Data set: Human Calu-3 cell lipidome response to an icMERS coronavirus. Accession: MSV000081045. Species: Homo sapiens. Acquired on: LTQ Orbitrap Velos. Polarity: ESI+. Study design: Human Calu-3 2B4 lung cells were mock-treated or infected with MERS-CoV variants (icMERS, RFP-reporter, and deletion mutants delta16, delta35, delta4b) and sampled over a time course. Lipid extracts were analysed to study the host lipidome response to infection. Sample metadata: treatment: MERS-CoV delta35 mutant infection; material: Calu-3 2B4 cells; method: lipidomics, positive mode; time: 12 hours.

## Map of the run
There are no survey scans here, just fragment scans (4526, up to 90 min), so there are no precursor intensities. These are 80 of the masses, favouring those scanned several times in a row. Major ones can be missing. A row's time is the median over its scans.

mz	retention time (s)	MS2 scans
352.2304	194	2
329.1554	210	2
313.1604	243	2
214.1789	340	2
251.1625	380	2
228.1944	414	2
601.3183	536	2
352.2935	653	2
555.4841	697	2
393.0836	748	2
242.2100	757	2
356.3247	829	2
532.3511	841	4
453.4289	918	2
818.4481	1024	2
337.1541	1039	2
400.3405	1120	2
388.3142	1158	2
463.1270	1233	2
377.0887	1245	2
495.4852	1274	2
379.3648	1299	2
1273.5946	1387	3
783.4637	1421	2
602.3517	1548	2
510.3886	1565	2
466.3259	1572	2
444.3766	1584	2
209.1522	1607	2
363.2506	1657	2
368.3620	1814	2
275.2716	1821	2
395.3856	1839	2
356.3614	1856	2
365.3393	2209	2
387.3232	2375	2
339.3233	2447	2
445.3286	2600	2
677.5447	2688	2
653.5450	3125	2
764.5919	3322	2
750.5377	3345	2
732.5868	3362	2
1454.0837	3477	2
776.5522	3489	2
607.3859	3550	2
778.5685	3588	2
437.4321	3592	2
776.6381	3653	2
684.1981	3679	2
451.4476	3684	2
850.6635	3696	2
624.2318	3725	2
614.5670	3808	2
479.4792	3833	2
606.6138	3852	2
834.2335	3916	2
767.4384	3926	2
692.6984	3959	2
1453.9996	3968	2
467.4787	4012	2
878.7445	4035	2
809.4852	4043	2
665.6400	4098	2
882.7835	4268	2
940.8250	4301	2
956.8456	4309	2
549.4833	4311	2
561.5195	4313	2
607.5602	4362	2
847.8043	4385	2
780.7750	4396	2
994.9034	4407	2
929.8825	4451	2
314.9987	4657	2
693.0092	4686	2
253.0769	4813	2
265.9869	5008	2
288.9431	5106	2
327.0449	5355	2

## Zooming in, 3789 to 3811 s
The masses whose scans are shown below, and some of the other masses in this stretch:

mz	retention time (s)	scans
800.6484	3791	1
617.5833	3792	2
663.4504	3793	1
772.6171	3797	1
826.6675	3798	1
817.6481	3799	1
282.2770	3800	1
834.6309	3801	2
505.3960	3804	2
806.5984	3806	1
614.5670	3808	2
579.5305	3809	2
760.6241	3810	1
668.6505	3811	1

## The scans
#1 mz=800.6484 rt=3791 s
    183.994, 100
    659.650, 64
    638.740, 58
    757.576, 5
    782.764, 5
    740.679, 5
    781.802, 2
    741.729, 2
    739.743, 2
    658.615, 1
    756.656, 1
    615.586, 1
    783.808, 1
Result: Tentative composition C46H91NO7P+. This scan alone may not settle the call.

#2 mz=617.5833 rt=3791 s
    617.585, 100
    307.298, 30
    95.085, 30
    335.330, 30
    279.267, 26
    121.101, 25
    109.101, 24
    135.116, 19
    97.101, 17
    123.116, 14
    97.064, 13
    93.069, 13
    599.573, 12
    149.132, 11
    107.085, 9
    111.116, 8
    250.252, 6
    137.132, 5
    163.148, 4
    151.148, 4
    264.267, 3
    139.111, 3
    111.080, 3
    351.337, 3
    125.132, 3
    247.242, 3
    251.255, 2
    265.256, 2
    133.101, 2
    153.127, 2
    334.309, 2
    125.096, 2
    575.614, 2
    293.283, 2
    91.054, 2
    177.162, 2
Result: Tentative composition C41H77O3+. This scan alone may not settle the call. Estimated probability 0.75.
Fragment ions: m/z 91.054 C7H7+; m/z 93.069 C7H9+; m/z 95.085 C7H11+; m/z 97.064 C6H9O+; m/z 97.101 C7H13+; m/z 107.085 C8H11+; m/z 109.101 C8H13+; m/z 111.080 C7H11O+; m/z 111.116 C8H15+; m/z 121.101 C9H13+; m/z 123.116 C9H15+; m/z 125.096 C8H13O+; m/z 125.132 C9H17+; m/z 133.101 C10H13+; m/z 135.116 C10H15+; m/z 137.132 C10H17+; m/z 139.111 C9H15O+; m/z 149.132 C11H17+; m/z 151.148 C11H19+; m/z 153.127 C10H17O+; m/z 163.148 C12H19+; m/z 177.162 C13H21+; m/z 279.267 C19H35O+; m/z 293.283 C20H37O+; m/z 307.298 C21H39O+; m/z 335.330 C23H43O+; m/z 599.573 C41H75O2+ (H2O lost); m/z 617.585 C41H77O3+ (precursor)

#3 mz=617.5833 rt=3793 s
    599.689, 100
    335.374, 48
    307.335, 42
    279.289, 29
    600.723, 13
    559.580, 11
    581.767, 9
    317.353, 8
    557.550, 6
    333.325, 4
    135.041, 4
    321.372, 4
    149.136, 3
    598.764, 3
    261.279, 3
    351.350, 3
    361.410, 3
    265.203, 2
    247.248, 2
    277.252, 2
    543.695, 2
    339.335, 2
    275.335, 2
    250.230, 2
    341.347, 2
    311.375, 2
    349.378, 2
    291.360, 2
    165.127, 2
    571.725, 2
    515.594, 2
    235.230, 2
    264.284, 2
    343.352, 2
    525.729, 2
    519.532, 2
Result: Tentative composition C41H77O3+. This scan alone may not settle the call.

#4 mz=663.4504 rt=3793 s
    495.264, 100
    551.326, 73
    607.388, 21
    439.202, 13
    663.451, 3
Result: Likely Tris(2,4-di-tert-butylphenyl)phosphate, CC(C)(C)c1ccc(OP(=O)(Oc2ccc(C(C)(C)C)cc2C(C)(C)C)Oc2ccc(C(C)(C)C)cc2C(C)(C)C)c(C(C)(C)C)c1 or a close isomer (C42H63O4P, [M+H]+). Estimated probability 0.75. Likely class: Organic phosphoric acids and derivatives.
Possible structures for C42H63O4P [M+H]+ (probability): Tris(2,4-di-tert-butylphenyl)phosphate, CC(C)(C)c1ccc(OP(=O)(Oc2ccc(C(C)(C)C)cc2C(C)(C)C)Oc2ccc(C(C)(C)C)cc2C(C)(C)C)c(C(C)(C)C)c1 (0.40); tris(3,5-ditert-butylphenyl) phosphate, CC(C)(C)c1cc(OP(=O)(Oc2cc(C(C)(C)C)cc(C(C)(C)C)c2)Oc2cc(C(C)(C)C)cc(C(C)(C)C)c2)cc(C(C)(C)C)c1 (0.04); something else (0.56)
Fragment ions: m/z 439.202 C26H32O4P+; m/z 495.264 C30H40O4P+; m/z 551.326 C34H48O4P+; m/z 607.388 C38H56O4P+ (C4H8 lost); m/z 663.451 C42H64O4P+ (precursor)

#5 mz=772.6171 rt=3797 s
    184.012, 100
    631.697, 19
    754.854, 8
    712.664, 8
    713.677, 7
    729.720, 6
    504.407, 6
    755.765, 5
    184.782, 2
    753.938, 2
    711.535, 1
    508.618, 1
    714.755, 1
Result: Tentative composition C44H87NO7P+. Estimated probability 0.51. Likely class: Glycerophospholipids.

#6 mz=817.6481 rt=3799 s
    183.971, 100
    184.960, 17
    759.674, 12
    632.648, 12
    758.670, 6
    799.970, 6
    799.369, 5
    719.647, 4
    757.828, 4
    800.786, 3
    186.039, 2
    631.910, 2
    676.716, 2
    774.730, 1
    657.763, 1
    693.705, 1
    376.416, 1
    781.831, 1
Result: Tentative composition C48H90NaO8+. Another ion of the same compound would help confirm this. Some main peaks are unassigned, so the spectrum may be mixed.

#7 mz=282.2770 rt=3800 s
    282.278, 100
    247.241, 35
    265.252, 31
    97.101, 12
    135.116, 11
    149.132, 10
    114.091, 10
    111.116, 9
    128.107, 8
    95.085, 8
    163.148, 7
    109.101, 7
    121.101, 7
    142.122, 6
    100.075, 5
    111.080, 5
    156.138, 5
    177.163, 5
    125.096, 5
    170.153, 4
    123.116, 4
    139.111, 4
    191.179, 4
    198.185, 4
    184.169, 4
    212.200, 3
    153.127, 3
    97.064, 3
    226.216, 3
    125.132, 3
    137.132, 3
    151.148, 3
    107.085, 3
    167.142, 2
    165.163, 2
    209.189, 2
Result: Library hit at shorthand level: FA 18:1 amide | C18H35NO | [M+H]+. Double-bond position and branching are not determined.
Fragment ions: m/z 95.085 C7H11+; m/z 97.064 C6H9O+; m/z 97.101 C7H13+; m/z 100.075 C5H10NO+; m/z 107.085 C8H11+; m/z 109.101 C8H13+; m/z 111.080 C7H11O+; m/z 111.116 C8H15+; m/z 114.091 C6H12NO+; m/z 121.101 C9H13+; m/z 123.116 C9H15+; m/z 125.096 C8H13O+; m/z 125.132 C9H17+; m/z 128.107 C7H14NO+; m/z 135.116 C10H15+; m/z 137.132 C10H17+; m/z 139.111 C9H15O+; m/z 142.122 C8H16NO+; m/z 149.132 C11H17+; m/z 151.148 C11H19+; m/z 153.127 C10H17O+; m/z 156.138 C9H18NO+; m/z 165.163 C12H21+; m/z 167.142 C11H19O+; m/z 170.153 C10H20NO+; m/z 184.169 C11H22NO+ (C7H14 lost); m/z 198.185 C12H24NO+ (C6H12 lost); m/z 212.200 C13H26NO+ (C5H10 lost); m/z 226.216 C14H28NO+ (C4H8 lost); m/z 247.241 C18H31+ (H2O + NH3 lost); m/z 265.252 C18H33O+ (NH3 lost); m/z 282.278 C18H36NO+ (precursor)

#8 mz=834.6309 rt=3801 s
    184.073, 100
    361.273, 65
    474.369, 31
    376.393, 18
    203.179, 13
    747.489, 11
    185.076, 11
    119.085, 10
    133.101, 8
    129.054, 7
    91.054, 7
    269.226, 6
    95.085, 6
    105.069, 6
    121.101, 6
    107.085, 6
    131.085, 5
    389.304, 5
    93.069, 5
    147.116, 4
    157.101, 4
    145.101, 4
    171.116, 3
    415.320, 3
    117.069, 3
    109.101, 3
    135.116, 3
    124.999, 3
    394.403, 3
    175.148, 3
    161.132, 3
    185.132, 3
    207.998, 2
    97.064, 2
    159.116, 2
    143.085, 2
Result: Composition C49H89NO7P+; not identified further. Estimated probability 0.93. Likely class: Glycerophospholipids.
Fragment ions: m/z 91.054 C7H7+; m/z 93.069 C7H9+; m/z 95.085 C7H11+; m/z 105.069 C8H9+; m/z 107.085 C8H11+; m/z 119.085 C9H11+; m/z 121.101 C9H13+; m/z 129.054 C6H9O3+; m/z 131.085 C10H11+; m/z 133.101 C10H13+; m/z 147.116 C11H15+; m/z 184.073 C5H15NO4P+; m/z 203.179 C15H23+; m/z 269.226 C20H29+; m/z 361.273 C23H37O3+; m/z 376.393 C26H50N+; m/z 389.304 C25H41O3+; m/z 474.369 C26H53NO4P+

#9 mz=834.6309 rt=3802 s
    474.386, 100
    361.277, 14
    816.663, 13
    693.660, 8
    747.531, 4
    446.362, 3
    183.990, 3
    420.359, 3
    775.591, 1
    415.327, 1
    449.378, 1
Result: Composition C49H89NO7P+; not identified further. This scan alone may not settle the call. Estimated probability 0.91.
Fragment ions: m/z 747.531 C44H76O7P+ (C5H13N lost)

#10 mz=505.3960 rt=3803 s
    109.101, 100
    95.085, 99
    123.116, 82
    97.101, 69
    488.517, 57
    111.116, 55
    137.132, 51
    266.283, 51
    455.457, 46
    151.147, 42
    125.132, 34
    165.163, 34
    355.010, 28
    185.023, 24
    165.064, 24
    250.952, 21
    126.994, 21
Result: Tentative composition C30H53N2O4+. This scan alone may not settle the call. Estimated probability 0.78.
Fragment ions: m/z 95.085 C7H11+; m/z 97.101 C7H13+; m/z 109.101 C8H13+; m/z 111.116 C8H15+; m/z 123.116 C9H15+; m/z 125.132 C9H17+; m/z 137.132 C10H17+; m/z 151.147 C11H19+; m/z 165.163 C12H21+; m/z 266.283 C18H36N+

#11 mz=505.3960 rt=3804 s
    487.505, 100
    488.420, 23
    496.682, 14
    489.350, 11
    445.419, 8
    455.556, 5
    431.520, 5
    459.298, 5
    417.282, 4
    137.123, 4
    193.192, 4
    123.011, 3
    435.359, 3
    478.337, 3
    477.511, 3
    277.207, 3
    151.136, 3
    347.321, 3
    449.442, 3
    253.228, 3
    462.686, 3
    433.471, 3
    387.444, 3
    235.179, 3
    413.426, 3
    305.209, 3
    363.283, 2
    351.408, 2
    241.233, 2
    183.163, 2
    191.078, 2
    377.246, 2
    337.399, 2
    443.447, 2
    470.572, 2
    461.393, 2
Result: Tentative composition C30H53N2O4+. This scan alone may not settle the call.

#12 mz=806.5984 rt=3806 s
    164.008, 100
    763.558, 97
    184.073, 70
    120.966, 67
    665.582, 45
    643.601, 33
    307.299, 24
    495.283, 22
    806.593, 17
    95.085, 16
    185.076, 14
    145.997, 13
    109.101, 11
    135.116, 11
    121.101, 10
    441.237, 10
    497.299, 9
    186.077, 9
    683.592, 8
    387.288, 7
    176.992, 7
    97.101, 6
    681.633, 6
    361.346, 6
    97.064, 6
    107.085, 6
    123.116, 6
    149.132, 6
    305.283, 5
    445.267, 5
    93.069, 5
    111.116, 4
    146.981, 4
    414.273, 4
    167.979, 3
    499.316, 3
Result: Tentative composition C45H86NNaO7P+. Estimated probability 0.65. Likely class: Glycerophospholipids.
Fragment ions: m/z 93.069 C7H9+; m/z 95.085 C7H11+; m/z 97.064 C6H9O+; m/z 97.101 C7H13+; m/z 107.085 C8H11+; m/z 109.101 C8H13+; m/z 111.116 C8H15+; m/z 121.101 C9H13+; m/z 123.116 C9H15+; m/z 135.116 C10H15+; m/z 145.997 C2H6NNaO3P+; m/z 149.132 C11H17+; m/z 164.008 C2H8NNaO4P+; m/z 176.992 C3H7NaO5P+; m/z 305.283 C21H37O+; m/z 307.299 C21H39O+; m/z 361.346 C25H45O+; m/z 387.288 C25H39O3+; m/z 441.237 C21H39NaO6P+; m/z 445.267 C21H43NaO6P+; m/z 495.283 C25H45NaO6P+; m/z 497.299 C25H47NaO6P+; m/z 643.601 C43H79O3+; m/z 665.582 C43H78NaO3+; m/z 683.592 C43H80NaO4+; m/z 763.558 C43H81NaO7P+ (C2H5N lost); m/z 806.593 C45H86NNaO7P+ (precursor)

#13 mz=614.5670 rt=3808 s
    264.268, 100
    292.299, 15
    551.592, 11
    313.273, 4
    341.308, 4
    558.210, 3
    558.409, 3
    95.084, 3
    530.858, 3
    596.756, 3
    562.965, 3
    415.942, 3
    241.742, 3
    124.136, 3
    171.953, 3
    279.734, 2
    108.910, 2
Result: Tentative composition C37H76NO5+. Estimated probability 0.84. Likely class: Glycerolipids. This scan alone may not settle the call.
Fragment ions: m/z 264.268 C18H34N+; m/z 292.299 C20H38N+

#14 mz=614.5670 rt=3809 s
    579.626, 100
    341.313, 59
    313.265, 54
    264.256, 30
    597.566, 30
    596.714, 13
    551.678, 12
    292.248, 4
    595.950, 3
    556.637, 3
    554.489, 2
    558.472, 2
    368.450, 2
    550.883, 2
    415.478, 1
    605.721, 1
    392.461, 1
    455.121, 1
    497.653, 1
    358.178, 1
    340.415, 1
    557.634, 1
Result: Tentative composition C37H76NO5+. This scan alone may not settle the call. Some main peaks are unassigned, so the spectrum may be mixed.

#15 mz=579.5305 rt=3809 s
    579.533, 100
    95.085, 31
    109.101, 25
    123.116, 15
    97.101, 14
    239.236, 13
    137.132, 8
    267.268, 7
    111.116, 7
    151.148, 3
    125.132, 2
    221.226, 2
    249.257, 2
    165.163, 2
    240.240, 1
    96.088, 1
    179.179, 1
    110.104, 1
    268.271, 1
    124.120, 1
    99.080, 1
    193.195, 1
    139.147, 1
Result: Composition C37H71O4+; not identified further. Estimated probability 1.00. Likely class: Glycerolipids.
Fragment ions: m/z 95.085 C7H11+; m/z 97.101 C7H13+; m/z 109.101 C8H13+; m/z 111.116 C8H15+; m/z 123.116 C9H15+; m/z 125.132 C9H17+; m/z 137.132 C10H17+; m/z 151.148 C11H19+; m/z 165.163 C12H21+; m/z 221.226 C16H29+; m/z 239.236 C16H31O+; m/z 249.257 C18H33+; m/z 267.268 C18H35O+; m/z 579.533 C37H71O4+ (precursor)

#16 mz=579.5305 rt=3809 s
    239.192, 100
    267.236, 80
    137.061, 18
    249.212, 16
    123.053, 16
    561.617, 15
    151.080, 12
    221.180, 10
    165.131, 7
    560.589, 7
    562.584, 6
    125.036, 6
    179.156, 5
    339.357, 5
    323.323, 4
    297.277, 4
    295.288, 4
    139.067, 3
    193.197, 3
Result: Composition C37H71O4+; not identified further. This scan alone may not settle the call.

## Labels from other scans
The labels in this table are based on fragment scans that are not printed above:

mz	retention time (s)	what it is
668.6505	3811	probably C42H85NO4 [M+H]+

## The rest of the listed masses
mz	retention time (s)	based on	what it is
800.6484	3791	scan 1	tentatively C46H91NO7P+
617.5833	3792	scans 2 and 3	tentatively C41H77O3+
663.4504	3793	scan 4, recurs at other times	likely Tris(2,4-di-tert-butylphenyl)phosphate or an isomer, C42H63O4P [M+H]+, usually a lab contaminant (perhaps background, or a peak's tail)
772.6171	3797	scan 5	tentatively C44H87NO7P+
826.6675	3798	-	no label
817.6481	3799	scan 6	tentatively C48H90NaO8+ (the spectrum may be mixed)
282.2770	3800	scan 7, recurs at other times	putatively FA 18:1 amide, C18H35NO [M+H]+, usually a lab contaminant (perhaps background, or a peak's tail)
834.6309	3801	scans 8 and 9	C49H89NO7P+
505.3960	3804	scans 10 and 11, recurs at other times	tentatively C30H53N2O4+ (perhaps background, or a peak's tail)
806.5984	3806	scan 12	tentatively C45H86NNaO7P+
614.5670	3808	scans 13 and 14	tentatively C37H76NO5+
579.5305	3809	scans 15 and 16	C37H71O4+
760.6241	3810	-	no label